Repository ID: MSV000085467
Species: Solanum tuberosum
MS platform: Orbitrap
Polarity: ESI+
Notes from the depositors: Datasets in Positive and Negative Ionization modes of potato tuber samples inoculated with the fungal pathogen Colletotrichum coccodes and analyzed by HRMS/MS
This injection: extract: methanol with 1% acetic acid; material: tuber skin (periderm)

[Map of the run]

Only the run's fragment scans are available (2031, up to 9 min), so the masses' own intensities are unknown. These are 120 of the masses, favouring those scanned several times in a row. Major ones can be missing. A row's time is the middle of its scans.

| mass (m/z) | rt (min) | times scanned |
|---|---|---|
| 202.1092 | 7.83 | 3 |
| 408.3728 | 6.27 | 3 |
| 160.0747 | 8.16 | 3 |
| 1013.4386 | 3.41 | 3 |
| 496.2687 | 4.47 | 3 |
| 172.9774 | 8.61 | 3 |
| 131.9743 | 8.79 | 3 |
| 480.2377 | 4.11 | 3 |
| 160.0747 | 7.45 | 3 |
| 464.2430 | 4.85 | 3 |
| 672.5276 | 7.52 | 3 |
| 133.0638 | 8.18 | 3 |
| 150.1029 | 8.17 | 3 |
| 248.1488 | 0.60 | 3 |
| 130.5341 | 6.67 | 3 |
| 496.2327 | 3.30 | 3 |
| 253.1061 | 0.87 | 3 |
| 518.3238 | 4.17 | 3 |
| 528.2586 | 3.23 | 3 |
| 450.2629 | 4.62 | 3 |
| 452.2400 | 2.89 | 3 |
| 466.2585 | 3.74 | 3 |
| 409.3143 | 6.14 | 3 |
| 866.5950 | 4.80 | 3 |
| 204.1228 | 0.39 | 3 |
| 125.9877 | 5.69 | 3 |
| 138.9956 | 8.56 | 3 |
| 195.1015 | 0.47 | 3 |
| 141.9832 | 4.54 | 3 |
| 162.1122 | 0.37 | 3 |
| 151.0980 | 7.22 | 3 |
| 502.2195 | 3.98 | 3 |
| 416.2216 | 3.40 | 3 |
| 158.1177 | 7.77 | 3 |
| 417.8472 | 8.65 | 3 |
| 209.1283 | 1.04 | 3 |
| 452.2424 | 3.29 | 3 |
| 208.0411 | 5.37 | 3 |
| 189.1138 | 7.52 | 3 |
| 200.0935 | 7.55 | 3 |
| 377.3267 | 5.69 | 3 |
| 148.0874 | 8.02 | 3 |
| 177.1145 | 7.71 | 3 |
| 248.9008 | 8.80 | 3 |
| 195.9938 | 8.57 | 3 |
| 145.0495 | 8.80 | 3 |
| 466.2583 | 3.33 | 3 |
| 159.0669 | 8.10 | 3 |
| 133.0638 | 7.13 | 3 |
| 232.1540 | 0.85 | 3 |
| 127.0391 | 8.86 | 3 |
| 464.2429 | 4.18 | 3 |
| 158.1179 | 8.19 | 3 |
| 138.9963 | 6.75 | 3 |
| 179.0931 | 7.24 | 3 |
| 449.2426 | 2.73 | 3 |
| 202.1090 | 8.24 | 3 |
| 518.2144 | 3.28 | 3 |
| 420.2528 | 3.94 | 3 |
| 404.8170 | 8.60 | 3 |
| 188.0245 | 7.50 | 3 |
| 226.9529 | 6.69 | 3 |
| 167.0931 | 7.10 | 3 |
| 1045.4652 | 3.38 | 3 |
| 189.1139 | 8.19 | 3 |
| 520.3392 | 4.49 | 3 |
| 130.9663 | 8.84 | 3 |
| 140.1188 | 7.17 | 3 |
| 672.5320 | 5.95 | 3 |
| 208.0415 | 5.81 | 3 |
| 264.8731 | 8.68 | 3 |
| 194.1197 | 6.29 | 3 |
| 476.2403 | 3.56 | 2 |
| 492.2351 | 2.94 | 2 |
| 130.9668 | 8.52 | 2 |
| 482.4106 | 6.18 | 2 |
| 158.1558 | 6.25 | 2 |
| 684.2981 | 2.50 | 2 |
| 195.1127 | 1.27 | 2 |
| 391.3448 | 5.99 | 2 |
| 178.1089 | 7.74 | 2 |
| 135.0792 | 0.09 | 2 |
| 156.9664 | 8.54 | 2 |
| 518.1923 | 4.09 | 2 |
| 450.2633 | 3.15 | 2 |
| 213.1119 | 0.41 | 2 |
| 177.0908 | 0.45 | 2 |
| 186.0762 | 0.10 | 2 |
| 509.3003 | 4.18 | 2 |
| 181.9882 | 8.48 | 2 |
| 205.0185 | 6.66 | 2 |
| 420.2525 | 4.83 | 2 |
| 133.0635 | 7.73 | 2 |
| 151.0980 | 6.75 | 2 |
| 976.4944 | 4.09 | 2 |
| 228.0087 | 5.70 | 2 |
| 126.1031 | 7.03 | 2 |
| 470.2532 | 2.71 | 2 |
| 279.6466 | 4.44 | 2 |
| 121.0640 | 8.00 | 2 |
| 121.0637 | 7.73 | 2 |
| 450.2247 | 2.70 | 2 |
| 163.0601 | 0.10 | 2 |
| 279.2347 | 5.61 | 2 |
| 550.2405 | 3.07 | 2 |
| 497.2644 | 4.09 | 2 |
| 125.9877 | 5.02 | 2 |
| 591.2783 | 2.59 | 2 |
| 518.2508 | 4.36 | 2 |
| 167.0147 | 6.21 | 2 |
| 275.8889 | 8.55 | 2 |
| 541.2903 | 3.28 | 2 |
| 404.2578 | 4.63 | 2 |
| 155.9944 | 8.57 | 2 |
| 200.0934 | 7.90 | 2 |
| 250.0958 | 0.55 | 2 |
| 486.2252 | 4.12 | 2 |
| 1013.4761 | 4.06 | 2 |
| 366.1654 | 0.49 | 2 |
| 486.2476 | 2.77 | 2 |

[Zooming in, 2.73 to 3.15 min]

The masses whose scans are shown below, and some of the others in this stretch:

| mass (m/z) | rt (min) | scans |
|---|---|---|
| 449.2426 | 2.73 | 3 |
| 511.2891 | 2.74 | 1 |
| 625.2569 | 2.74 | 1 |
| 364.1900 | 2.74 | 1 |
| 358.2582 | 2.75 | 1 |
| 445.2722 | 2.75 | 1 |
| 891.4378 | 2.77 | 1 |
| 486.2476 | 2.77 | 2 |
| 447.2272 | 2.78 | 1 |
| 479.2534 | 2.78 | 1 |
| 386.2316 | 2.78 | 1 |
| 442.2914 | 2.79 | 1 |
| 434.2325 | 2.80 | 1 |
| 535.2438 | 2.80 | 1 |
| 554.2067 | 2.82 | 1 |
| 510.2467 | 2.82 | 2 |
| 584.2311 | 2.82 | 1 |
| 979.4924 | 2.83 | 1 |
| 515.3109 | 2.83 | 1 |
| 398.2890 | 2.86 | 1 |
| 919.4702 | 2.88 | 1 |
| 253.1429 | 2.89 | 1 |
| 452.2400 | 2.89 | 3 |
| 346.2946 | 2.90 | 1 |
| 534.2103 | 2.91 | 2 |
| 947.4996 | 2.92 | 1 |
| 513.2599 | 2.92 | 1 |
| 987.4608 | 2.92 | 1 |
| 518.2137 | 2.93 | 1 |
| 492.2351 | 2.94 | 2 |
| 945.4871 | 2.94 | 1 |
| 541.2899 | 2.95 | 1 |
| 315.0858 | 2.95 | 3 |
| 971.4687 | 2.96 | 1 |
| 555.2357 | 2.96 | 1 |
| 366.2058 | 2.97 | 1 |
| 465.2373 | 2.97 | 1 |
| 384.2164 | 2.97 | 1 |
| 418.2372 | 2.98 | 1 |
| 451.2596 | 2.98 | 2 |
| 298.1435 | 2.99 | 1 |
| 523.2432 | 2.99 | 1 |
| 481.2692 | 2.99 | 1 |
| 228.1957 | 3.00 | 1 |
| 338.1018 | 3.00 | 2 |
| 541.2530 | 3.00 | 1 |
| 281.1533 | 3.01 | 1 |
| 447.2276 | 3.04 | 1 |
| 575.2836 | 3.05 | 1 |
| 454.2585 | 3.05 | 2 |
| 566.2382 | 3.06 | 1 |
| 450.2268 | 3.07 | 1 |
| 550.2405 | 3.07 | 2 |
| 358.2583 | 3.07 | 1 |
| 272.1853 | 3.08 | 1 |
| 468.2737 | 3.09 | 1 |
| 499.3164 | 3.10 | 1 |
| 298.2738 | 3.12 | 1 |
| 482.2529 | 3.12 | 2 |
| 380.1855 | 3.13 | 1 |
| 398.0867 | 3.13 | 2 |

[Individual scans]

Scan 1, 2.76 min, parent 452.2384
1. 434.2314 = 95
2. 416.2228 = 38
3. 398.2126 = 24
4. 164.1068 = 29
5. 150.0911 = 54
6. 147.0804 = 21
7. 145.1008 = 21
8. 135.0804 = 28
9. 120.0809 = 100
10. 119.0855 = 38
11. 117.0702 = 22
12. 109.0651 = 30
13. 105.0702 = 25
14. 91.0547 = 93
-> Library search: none. Candidate ion formulas, none certain: C22H34N3O7+, score 0.69. If right, neutral C22H33N3O7, [M+H]+. If C22H34N3O7+: assigned ions: 434.2314 C22H32N3O6+, 164.1068 C10H14NO+, 150.0911 C9H12NO+, 147.0804 C10H11O+, 145.1008 C11H13+, 135.0804 C9H11O+, 120.0809 C8H10N+, 119.0855 C9H11+, 117.0702 C9H9+, 109.0651 C7H9O+, 105.0702 C8H9+, 91.0547 C7H7+.

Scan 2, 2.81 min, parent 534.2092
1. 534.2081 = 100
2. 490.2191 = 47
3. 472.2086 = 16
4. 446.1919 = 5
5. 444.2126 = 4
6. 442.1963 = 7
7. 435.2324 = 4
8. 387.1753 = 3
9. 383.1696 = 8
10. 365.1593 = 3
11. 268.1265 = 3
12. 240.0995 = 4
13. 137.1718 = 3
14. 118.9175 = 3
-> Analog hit: Cytochalasine | CC1CC=CC2C3OC3(C)C(C)C3C(Cc4ccccc4)N=C(O)C23OC(=O)OC=CC(C)(O)C1=O | [M+Na]+ | delta +15.9949 | +O. Ion C28H33NNaO8+, neutral C28H33NO8. Suggests an extra oxygen (hydroxylated or oxidized form). Treat the relationship as a lead only.
Peak formulas, by exact mass: 534.2081: C28H33NNaO8+ precursor; 490.2191: C27H33NNaO6+ (loss of CO2); 240.0995: C13H15NNaO2+

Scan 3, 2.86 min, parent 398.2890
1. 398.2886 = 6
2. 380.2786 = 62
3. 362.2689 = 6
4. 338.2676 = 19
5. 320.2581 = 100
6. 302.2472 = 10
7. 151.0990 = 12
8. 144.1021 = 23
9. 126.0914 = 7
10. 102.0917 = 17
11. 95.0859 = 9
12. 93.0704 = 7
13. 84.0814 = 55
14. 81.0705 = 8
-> Ion C22H40NO5+, likely [M+H]+ of C22H39NO5; structure open.
Peak formulas, by exact mass: 398.2886: C22H40NO5+ precursor; 362.2689: C22H36NO3+ (loss of 2 H2O); 320.2581: C20H34NO2+ (loss of C2H6O3); 151.0990: C9H13NO+•; 144.1021: C7H14NO2+; 126.0914: C7H12NO+; 102.0917: C5H12NO+; 95.0859: C7H11+; 93.0704: C7H9+; 84.0814: C5H10N+; 81.0705: C6H9+

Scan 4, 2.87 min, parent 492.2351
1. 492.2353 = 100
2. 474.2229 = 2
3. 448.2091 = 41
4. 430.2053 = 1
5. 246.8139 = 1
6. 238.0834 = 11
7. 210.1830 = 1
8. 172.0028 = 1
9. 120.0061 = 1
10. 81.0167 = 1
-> Ion C27H35NNaO6+, likely [M+Na]+ of C27H35NO6; structure open. This ion alone may not settle the call.
Peak formulas, by exact mass: 492.2353: C27H35NNaO6+ precursor; 448.2091: C25H31NNaO5+ (loss of C2H4O); 238.0834: C12H14O5+•

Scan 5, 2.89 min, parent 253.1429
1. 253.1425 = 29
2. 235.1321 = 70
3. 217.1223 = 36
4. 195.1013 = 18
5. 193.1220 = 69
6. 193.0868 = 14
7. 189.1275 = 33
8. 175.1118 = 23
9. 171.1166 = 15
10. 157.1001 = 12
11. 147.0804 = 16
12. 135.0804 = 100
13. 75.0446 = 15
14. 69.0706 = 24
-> Ion C14H21O4+, likely [M+H]+ of C14H20O4; structure open.
Peak formulas, by exact mass: 253.1425: C14H21O4+ precursor; 217.1223: C14H17O2+ (loss of 2 H2O); 195.1013: C11H15O3+ (loss of C3H6O); 193.1220: C12H17O2+ (loss of C2H4O2); 193.0868: C11H13O3+ (loss of C3H8O); 189.1275: C13H17O+ (loss of CH2O2 + H2O); 175.1118: C12H15O+ (loss of C2H6O3); 171.1166: C13H15+; 147.0804: C10H11O+; 135.0804: C9H11O+; 75.0446: C3H7O2+; 69.0706: C5H9+

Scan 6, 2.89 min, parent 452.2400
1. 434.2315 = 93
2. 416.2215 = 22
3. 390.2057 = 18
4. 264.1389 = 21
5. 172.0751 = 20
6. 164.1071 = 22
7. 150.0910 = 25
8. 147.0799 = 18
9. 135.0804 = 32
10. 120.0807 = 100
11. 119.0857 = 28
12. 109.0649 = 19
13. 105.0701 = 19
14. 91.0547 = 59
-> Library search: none. Candidate ion formulas, none certain: C25H35NNaO5+, score 0.10. Neutral losses: H2O to 434.2315, 2 H2O to 416.2215. Low-mass fragments fit 120.0807 C8H10N+, 119.0857 C9H11+, 109.0649 C7H9O+, 105.0701 C8H9+, 91.0547 C7H7+. Possible markers: 120.0807 (phenylalanine immonium), 91.0547 (benzyl or tropylium).

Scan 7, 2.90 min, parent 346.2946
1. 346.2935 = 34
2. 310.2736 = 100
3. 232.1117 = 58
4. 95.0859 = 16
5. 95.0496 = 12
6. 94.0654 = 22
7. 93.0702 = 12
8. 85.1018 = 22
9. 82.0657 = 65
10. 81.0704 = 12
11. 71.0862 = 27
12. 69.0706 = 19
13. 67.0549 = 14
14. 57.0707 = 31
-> Ion C19H40NO4+, likely [M+H]+ of C19H39NO4; structure open.
Peak formulas, by exact mass: 346.2935: C19H40NO4+ precursor; 310.2736: C19H36NO2+ (loss of 2 H2O); 95.0859: C7H11+; 95.0496: C6H7O+; 94.0654: C6H8N+; 93.0702: C7H9+; 85.1018: C6H13+; 82.0657: C5H8N+; 81.0704: C6H9+; 71.0862: C5H11+; 69.0706: C5H9+; 67.0549: C5H7+; 57.0707: C4H9+

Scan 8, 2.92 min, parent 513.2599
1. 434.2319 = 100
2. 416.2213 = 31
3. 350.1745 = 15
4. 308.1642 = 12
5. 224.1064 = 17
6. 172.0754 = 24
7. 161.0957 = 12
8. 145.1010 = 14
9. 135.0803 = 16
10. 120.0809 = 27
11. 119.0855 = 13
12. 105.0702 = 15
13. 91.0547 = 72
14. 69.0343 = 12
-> Ion C28H37N2O7+, likely [M+NH4]+ of C28H33NO7; structure open.
Structure candidates for C28H33NO7 [M+NH4]+, most likely first: CC1=C(C)C2C(Cc3ccccc3)NC(=O)C23OC(=O)OC=CC(C)(O)C(=O)C(C)CC=CC3C1O: 0.08; Cytochalasine, CC1CC=CC2C3OC3(C)C(C)C3C(Cc4ccccc4)NC(=O)C23OC(=O)OC=CC(C)(O)C1=O: 0.07; something else: 0.85
Peak formulas, by exact mass: 434.2319: C27H32NO4+ (loss of CH5NO3); 416.2213: C27H30NO3+; 350.1745: C22H24NO3+; 308.1642: C20H22NO2+; 172.0754: C11H10NO+; 161.0957: C11H13O+; 145.1010: C11H13+; 135.0803: C9H11O+; 120.0809: C8H10N+; 119.0855: C9H11+; 105.0702: C8H9+; 91.0547: C7H7+; 69.0343: C4H5O+

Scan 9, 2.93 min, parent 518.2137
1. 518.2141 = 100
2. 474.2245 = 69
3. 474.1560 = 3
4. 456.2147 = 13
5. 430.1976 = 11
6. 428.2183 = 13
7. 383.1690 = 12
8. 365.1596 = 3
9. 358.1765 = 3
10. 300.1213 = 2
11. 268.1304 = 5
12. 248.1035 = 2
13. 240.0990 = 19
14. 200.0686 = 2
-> Elutes with scan 8, and together they fit one molecule, C28H33NO7, as [M+NH4]+ there and [M+Na]+ here. So this ion is probably C28H33NNaO7+.
Peak formulas, by exact mass: 518.2141: C28H33NNaO7+ precursor; 474.2245: C27H33NNaO5+ (loss of CO2); 456.2147: C27H31NNaO4+ (loss of CH2O3); 365.1596: C19H25O7+; 268.1304: C15H19NNaO2+; 240.0990: C12H16O5+•

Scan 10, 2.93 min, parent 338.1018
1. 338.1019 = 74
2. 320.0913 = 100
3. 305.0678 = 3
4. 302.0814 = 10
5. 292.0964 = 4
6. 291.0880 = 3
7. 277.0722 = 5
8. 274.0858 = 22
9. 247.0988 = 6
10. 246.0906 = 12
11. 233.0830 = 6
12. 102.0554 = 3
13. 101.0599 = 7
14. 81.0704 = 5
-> Ion C19H16NO5+, likely [M+H]+ of C19H15NO5; structure open.
Peak formulas, by exact mass: 338.1019: C19H16NO5+ precursor; 320.0913: C19H14NO4+ (loss of H2O); 302.0814: C19H12NO3+ (loss of 2 H2O); 274.0858: C18H12NO2+ (loss of CH2O2 + H2O); 101.0599: C5H9O2+; 81.0704: C6H9+

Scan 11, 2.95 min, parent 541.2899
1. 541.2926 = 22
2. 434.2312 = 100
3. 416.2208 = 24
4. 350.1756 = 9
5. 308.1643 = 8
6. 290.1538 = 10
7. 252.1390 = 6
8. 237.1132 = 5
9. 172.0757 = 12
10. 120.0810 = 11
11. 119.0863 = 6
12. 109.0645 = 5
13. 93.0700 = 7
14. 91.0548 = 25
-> Ion C30H41N2O7+, likely [M+NH4]+ of C30H37NO7; structure open.
Peak formulas, by exact mass: 541.2926: C30H41N2O7+ precursor; 434.2312: C24H34O7+•; 416.2208: C24H32O6+•; 350.1756: C22H24NO3+; 308.1643: C20H22NO2+; 290.1538: C20H20NO+; 252.1390: C17H18NO+; 237.1132: C13H17O4+; 172.0757: C11H10NO+; 120.0810: C8H10N+; 119.0863: C9H11+; 109.0645: C7H9O+; 93.0700: C7H9+; 91.0548: C7H7+

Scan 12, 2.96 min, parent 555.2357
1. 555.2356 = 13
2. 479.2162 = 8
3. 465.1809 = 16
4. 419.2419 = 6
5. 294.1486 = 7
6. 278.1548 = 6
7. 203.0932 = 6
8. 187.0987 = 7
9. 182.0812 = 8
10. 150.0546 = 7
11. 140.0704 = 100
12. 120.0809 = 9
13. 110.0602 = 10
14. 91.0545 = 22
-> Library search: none. No confident formula. Low-mass fragments fit 120.0809 C8H10N+, 110.0602 C6H8NO+, 91.0545 C7H7+. Possible markers: 91.0545 (benzyl or tropylium).

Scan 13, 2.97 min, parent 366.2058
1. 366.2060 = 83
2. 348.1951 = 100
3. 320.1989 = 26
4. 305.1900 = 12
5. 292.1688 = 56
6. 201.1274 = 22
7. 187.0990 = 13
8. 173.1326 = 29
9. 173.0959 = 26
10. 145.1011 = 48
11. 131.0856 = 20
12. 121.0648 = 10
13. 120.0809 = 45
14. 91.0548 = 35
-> The ion is C23H28NO3+.
Peak formulas, by exact mass: 366.2060: C23H28NO3+ precursor; 305.1900: C22H25O+ (loss of CH3NO2); 201.1274: C14H17O+; 187.0990: C12H13NO+•; 173.1326: C13H17+; 173.0959: C12H13O+; 145.1011: C11H13+; 131.0856: C10H11+; 121.0648: C8H9O+; 120.0809: C8H10N+; 91.0548: C7H7+

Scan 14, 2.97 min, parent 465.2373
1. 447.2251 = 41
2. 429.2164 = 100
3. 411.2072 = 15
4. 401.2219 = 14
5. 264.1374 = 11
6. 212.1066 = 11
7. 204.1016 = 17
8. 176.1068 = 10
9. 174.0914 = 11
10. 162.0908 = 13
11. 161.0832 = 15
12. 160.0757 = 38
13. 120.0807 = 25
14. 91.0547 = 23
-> Ion C27H33N2O5+, likely [M+H]+ of C27H32N2O5; structure open.
Peak formulas, by exact mass: 411.2072: C27H27N2O2+ (loss of 3 H2O); 401.2219: C26H29N2O2+ (loss of CH2O2 + H2O); 264.1374: C15H20O4+•; 212.1066: C14H14NO+; 204.1016: C12H14NO2+; 176.1068: C11H14NO+; 174.0914: C11H12NO+; 162.0908: C10H12NO+; 161.0832: C10H11NO+•; 160.0757: C10H10NO+; 120.0807: C8H10N+; 91.0547: C7H7+

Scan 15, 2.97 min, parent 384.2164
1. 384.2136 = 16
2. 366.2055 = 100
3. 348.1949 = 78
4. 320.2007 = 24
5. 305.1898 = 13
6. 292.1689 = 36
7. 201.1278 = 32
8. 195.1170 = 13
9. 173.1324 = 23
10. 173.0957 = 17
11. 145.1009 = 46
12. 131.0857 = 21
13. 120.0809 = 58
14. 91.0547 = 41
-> The ion is C23H30NO4+.
Peak formulas, by exact mass: 384.2136: C23H30NO4+ precursor; 320.2007: C22H26NO+ (loss of CH2O2 + H2O); 305.1898: C22H25O+ (loss of CH5NO3); 201.1278: C14H17O+; 195.1170: C15H15+; 173.1324: C13H17+; 173.0957: C12H13O+; 145.1009: C11H13+; 131.0857: C10H11+; 120.0809: C8H10N+; 91.0547: C7H7+

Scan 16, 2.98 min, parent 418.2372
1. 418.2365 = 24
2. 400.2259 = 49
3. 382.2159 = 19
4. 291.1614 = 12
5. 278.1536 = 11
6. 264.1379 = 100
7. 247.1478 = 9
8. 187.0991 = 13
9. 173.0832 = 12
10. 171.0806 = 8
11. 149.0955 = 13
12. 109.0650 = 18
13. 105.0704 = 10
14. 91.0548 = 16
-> Ion formula probably C27H32NO3+.
Peak formulas, by exact mass: 418.2365: C27H32NO3+ precursor; 382.2159: C27H28NO+ (loss of 2 H2O); 291.1614: C20H21NO+•; 278.1536: C19H20NO+; 264.1379: C18H18NO+; 247.1478: C19H19+; 187.0991: C12H13NO+•; 173.0832: C11H11NO+•; 171.0806: C12H11O+; 149.0955: C10H13O+; 109.0650: C7H9O+; 105.0704: C8H9+; 91.0548: C7H7+

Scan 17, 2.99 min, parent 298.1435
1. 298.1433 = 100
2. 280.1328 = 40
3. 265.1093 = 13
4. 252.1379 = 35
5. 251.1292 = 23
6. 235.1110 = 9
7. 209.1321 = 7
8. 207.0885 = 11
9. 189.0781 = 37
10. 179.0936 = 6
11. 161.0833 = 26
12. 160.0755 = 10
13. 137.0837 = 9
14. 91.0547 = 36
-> Ion C18H20NO3+, likely [M+H]+ of C18H19NO3; structure open.
Peak formulas, by exact mass: 298.1433: C18H20NO3+ precursor; 280.1328: C18H18NO2+ (loss of H2O); 265.1093: C17H15NO2+•; 252.1379: C17H18NO+ (loss of CH2O2); 209.1321: C16H17+ (loss of C2H3NO3); 189.0781: C11H11NO2+•; 179.0936: C10H13NO2+•; 161.0833: C10H11NO+•; 160.0755: C10H10NO+; 137.0837: C8H11NO+•; 91.0547: C7H7+

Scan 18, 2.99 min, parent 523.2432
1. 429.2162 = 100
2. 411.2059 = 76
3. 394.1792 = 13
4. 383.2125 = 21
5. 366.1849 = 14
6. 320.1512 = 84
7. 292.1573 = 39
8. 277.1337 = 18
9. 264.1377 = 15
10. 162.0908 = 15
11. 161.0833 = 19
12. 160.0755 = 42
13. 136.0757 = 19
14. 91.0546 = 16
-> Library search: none. No confident formula. Low-mass fragments fit 91.0546 C7H7+. Possible markers: 91.0546 (benzyl or tropylium).

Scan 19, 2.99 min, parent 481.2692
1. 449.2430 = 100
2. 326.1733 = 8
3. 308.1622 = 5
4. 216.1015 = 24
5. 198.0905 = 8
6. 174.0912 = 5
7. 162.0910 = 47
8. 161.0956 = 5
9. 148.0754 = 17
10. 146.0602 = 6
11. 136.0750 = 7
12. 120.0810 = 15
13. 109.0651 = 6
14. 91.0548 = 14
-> Ion C28H37N2O5+, likely [M+H]+ of C28H36N2O5; structure open.
Peak formulas, by exact mass: 449.2430: C27H33N2O4+ (loss of CH4O); 216.1015: C13H14NO2+; 174.0912: C11H12NO+; 162.0910: C10H12NO+; 161.0956: C11H13O+; 148.0754: C9H10NO+; 146.0602: C9H8NO+; 136.0750: C8H10NO+; 120.0810: C8H10N+; 109.0651: C7H9O+; 91.0548: C7H7+

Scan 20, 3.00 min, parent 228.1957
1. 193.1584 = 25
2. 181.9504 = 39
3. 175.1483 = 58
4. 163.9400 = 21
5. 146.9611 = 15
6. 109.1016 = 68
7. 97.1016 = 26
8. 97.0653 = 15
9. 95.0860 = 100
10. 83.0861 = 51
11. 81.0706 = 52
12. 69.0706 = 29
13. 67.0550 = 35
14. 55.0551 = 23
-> The ion is C13H26NO2+.
Peak formulas, by exact mass: 193.1584: C13H21O+ (loss of H2O + NH3); 175.1483: C13H19+ (loss of 2 H2O + NH3); 109.1016: C8H13+; 97.1016: C7H13+; 97.0653: C6H9O+; 95.0860: C7H11+; 83.0861: C6H11+; 81.0706: C6H9+; 69.0706: C5H9+; 67.0550: C5H7+; 55.0551: C4H7+

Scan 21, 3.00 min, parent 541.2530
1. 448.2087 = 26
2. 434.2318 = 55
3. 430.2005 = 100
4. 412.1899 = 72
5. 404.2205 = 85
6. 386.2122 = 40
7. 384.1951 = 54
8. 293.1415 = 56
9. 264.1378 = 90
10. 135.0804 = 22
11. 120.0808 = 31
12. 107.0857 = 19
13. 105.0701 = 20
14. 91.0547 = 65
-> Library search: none. Candidate ion formulas, none certain: C29H37N2O8+, score 0.17. Low-mass fragments fit 120.0808 C8H10N+, 107.0857 C8H11+, 105.0701 C8H9+, 91.0547 C7H7+. Possible markers: 120.0808 (phenylalanine immonium), 91.0547 (benzyl or tropylium).

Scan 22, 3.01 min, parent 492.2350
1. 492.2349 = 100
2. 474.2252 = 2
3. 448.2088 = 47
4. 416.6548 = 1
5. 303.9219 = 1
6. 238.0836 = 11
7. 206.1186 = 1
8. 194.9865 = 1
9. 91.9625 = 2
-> Ion C27H35NNaO6+, likely [M+Na]+ of C27H35NO6; structure open. This ion alone may not settle the call.
Peak formulas, by exact mass: 492.2349: C27H35NNaO6+ precursor; 448.2088: C25H31NNaO5+ (loss of C2H4O); 238.0836: C13H13NNaO2+

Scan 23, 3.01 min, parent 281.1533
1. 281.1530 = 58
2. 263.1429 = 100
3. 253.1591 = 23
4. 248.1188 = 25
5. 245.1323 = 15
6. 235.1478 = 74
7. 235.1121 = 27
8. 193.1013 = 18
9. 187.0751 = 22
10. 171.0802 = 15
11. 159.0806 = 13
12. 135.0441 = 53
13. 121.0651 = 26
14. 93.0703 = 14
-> The ion is C19H21O2+.
Peak formulas, by exact mass: 281.1530: C19H21O2+ precursor; 263.1429: C19H19O+ (loss of H2O); 253.1591: C18H21O+ (loss of CO); 245.1323: C19H17+ (loss of 2 H2O); 235.1478: C18H19+ (loss of CH2O2); 235.1121: C17H15O+ (loss of C2H6O); 193.1013: C15H13+ (loss of C4H8O2); 187.0751: C12H11O2+ (loss of C7H10); 171.0802: C12H11O+; 159.0806: C11H11O+; 135.0441: C8H7O2+; 121.0651: C8H9O+; 93.0703: C7H9+

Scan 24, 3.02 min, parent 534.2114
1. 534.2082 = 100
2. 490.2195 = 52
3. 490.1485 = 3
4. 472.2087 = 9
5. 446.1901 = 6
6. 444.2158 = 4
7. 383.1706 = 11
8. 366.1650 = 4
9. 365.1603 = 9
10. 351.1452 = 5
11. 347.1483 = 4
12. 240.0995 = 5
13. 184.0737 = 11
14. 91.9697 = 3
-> Level 3: related to the [M+Na]+ ion of Cytochalasine, CC1CC=CC2C3OC3(C)C(C)C3C(Cc4ccccc4)N=C(O)C23OC(=O)OC=CC(C)(O)C1=O, with +O (+15.9949 Da). So [M+Na]+ of C28H33NO8. Reads as an extra oxygen (hydroxylated or oxidized form). The formula is firmer than the structure.
Peak formulas, by exact mass: 534.2082: C28H33NNaO8+ precursor; 490.2195: C27H33NNaO6+ (loss of CO2); 444.2158: C26H31NNaO4+ (loss of C2H2O4); 383.1706: C19H27O8+; 365.1603: C19H25O7+; 240.0995: C13H15NNaO2+

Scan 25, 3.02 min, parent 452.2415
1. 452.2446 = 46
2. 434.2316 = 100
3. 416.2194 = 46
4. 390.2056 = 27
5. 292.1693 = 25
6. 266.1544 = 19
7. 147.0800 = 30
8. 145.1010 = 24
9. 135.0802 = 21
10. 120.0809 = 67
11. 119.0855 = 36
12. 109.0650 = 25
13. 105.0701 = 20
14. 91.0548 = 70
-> Ion formula probably C27H34NO5+. This ion alone may not settle the call.
Peak formulas, by exact mass: 452.2446: C27H34NO5+ precursor; 292.1693: C20H22NO+; 266.1544: C18H20NO+; 147.0800: C10H11O+; 145.1010: C11H13+; 135.0802: C9H11O+; 120.0809: C8H10N+; 119.0855: C9H11+; 109.0650: C7H9O+; 105.0701: C8H9+; 91.0548: C7H7+

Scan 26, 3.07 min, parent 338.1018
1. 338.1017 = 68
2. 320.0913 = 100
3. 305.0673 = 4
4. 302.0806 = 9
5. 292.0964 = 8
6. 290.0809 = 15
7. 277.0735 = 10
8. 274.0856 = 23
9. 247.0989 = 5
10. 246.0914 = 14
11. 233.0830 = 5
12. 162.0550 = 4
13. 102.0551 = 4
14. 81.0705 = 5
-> Ion C19H16NO5+, likely [M+H]+ of C19H15NO5; structure open.
Peak formulas, by exact mass: 338.1017: C19H16NO5+ precursor; 320.0913: C19H14NO4+ (loss of H2O); 302.0806: C19H12NO3+ (loss of 2 H2O); 292.0964: C18H14NO3+ (loss of CH2O2); 290.0809: C18H12NO3+ (loss of CH4O2); 246.0914: C17H12NO+ (loss of C2H4O4); 102.0551: C4H8NO2+; 81.0705: C6H9+

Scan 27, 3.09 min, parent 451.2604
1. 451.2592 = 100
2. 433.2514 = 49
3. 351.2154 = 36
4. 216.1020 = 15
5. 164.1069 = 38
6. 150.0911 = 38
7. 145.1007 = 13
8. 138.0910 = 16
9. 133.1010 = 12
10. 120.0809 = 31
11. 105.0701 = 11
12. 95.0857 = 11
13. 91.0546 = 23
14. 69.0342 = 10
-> The ion is C27H35N2O4+.
Peak formulas, by exact mass: 451.2592: C27H35N2O4+ precursor; 433.2514: C27H33N2O3+ (loss of H2O); 216.1020: C13H14NO2+; 164.1069: C10H14NO+; 150.0911: C9H12NO+; 145.1007: C11H13+; 138.0910: C8H12NO+; 133.1010: C10H13+; 120.0809: C8H10N+; 105.0701: C8H9+; 95.0857: C7H11+; 91.0546: C7H7+; 69.0342: C4H5O+

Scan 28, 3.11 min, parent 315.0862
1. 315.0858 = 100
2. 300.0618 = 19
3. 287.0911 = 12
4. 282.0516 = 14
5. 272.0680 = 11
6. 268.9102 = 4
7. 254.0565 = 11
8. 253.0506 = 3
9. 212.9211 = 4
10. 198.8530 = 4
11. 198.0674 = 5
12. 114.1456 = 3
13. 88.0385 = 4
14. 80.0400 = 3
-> Ion C17H15O6+, likely [M+H]+ of C17H14O6; structure open.

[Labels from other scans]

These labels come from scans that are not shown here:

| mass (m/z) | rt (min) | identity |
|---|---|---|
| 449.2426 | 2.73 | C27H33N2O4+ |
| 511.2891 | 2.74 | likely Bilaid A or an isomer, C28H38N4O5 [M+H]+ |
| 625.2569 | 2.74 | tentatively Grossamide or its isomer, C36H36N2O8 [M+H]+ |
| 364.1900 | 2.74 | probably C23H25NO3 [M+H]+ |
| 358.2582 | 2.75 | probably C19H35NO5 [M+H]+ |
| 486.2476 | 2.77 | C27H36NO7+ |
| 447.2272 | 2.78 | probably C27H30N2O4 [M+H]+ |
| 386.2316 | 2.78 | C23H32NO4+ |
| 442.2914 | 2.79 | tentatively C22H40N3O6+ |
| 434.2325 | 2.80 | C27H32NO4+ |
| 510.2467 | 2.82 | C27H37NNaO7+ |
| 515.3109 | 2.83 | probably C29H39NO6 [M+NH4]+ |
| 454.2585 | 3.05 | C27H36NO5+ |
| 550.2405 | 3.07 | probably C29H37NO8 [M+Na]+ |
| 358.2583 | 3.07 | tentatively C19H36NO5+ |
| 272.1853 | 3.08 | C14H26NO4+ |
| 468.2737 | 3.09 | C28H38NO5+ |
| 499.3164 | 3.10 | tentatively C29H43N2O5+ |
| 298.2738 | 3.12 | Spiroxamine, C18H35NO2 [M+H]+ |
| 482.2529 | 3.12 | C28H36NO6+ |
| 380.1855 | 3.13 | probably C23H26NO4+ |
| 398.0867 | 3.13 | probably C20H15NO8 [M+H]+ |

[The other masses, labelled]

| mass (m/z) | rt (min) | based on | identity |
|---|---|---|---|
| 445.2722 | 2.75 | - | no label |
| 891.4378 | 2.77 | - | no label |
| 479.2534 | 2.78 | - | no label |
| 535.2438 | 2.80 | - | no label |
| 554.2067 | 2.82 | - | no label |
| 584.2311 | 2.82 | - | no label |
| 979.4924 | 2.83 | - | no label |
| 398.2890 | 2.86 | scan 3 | probably C22H39NO5 [M+H]+ |
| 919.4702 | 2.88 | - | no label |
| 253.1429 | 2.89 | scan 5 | probably C14H20O4 [M+H]+ |
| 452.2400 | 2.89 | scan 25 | tentatively C27H34NO5+ |
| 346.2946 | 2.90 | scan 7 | probably C19H39NO4 [M+H]+ |
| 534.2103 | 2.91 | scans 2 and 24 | probably C28H33NO8 [M+Na]+ |
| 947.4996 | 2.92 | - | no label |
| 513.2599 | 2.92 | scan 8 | probably C28H33NO7 [M+NH4]+ |
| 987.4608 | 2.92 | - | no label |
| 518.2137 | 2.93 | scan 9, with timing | probably [M+Na]+ of the molecule that gives 513.2599 (C28H33NO7) |
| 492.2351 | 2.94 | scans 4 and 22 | probably C27H35NO6 [M+Na]+ |
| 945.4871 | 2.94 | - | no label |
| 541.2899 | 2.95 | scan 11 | probably C30H37NO7 [M+NH4]+ |
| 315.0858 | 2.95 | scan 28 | probably C17H14O6 [M+H]+ |
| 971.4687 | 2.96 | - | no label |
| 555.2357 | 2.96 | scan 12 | no label |
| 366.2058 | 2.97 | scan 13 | C23H28NO3+ |
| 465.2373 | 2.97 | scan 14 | probably C27H32N2O5 [M+H]+ |
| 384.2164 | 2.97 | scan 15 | C23H30NO4+ |
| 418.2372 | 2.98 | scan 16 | tentatively C27H32NO3+ |
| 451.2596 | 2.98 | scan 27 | C27H35N2O4+ |
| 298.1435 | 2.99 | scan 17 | probably C18H19NO3 [M+H]+ |
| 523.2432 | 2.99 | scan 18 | no label |
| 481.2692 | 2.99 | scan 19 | probably C28H36N2O5 [M+H]+ |
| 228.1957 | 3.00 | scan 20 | C13H26NO2+ |
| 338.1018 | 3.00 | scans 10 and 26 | probably C19H15NO5 [M+H]+ |
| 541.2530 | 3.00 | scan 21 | no label |
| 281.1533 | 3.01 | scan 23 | C19H21O2+ |
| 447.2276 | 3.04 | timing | probably [M+H-H2O]+ of the molecule that gives 465.2373 (C27H32N2O5) |
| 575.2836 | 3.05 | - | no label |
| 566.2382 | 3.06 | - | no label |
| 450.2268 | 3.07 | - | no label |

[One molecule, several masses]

- At 2.92 min, 2 masses probably come from one molecule, C28H33NO7: 513.2599 [M+NH4]+ and 518.2137 [M+Na]+.
- At 2.97 min, 2 masses probably come from one molecule, C27H32N2O5: 465.2373 [M+H]+ and 447.2276 [M+H-H2O]+.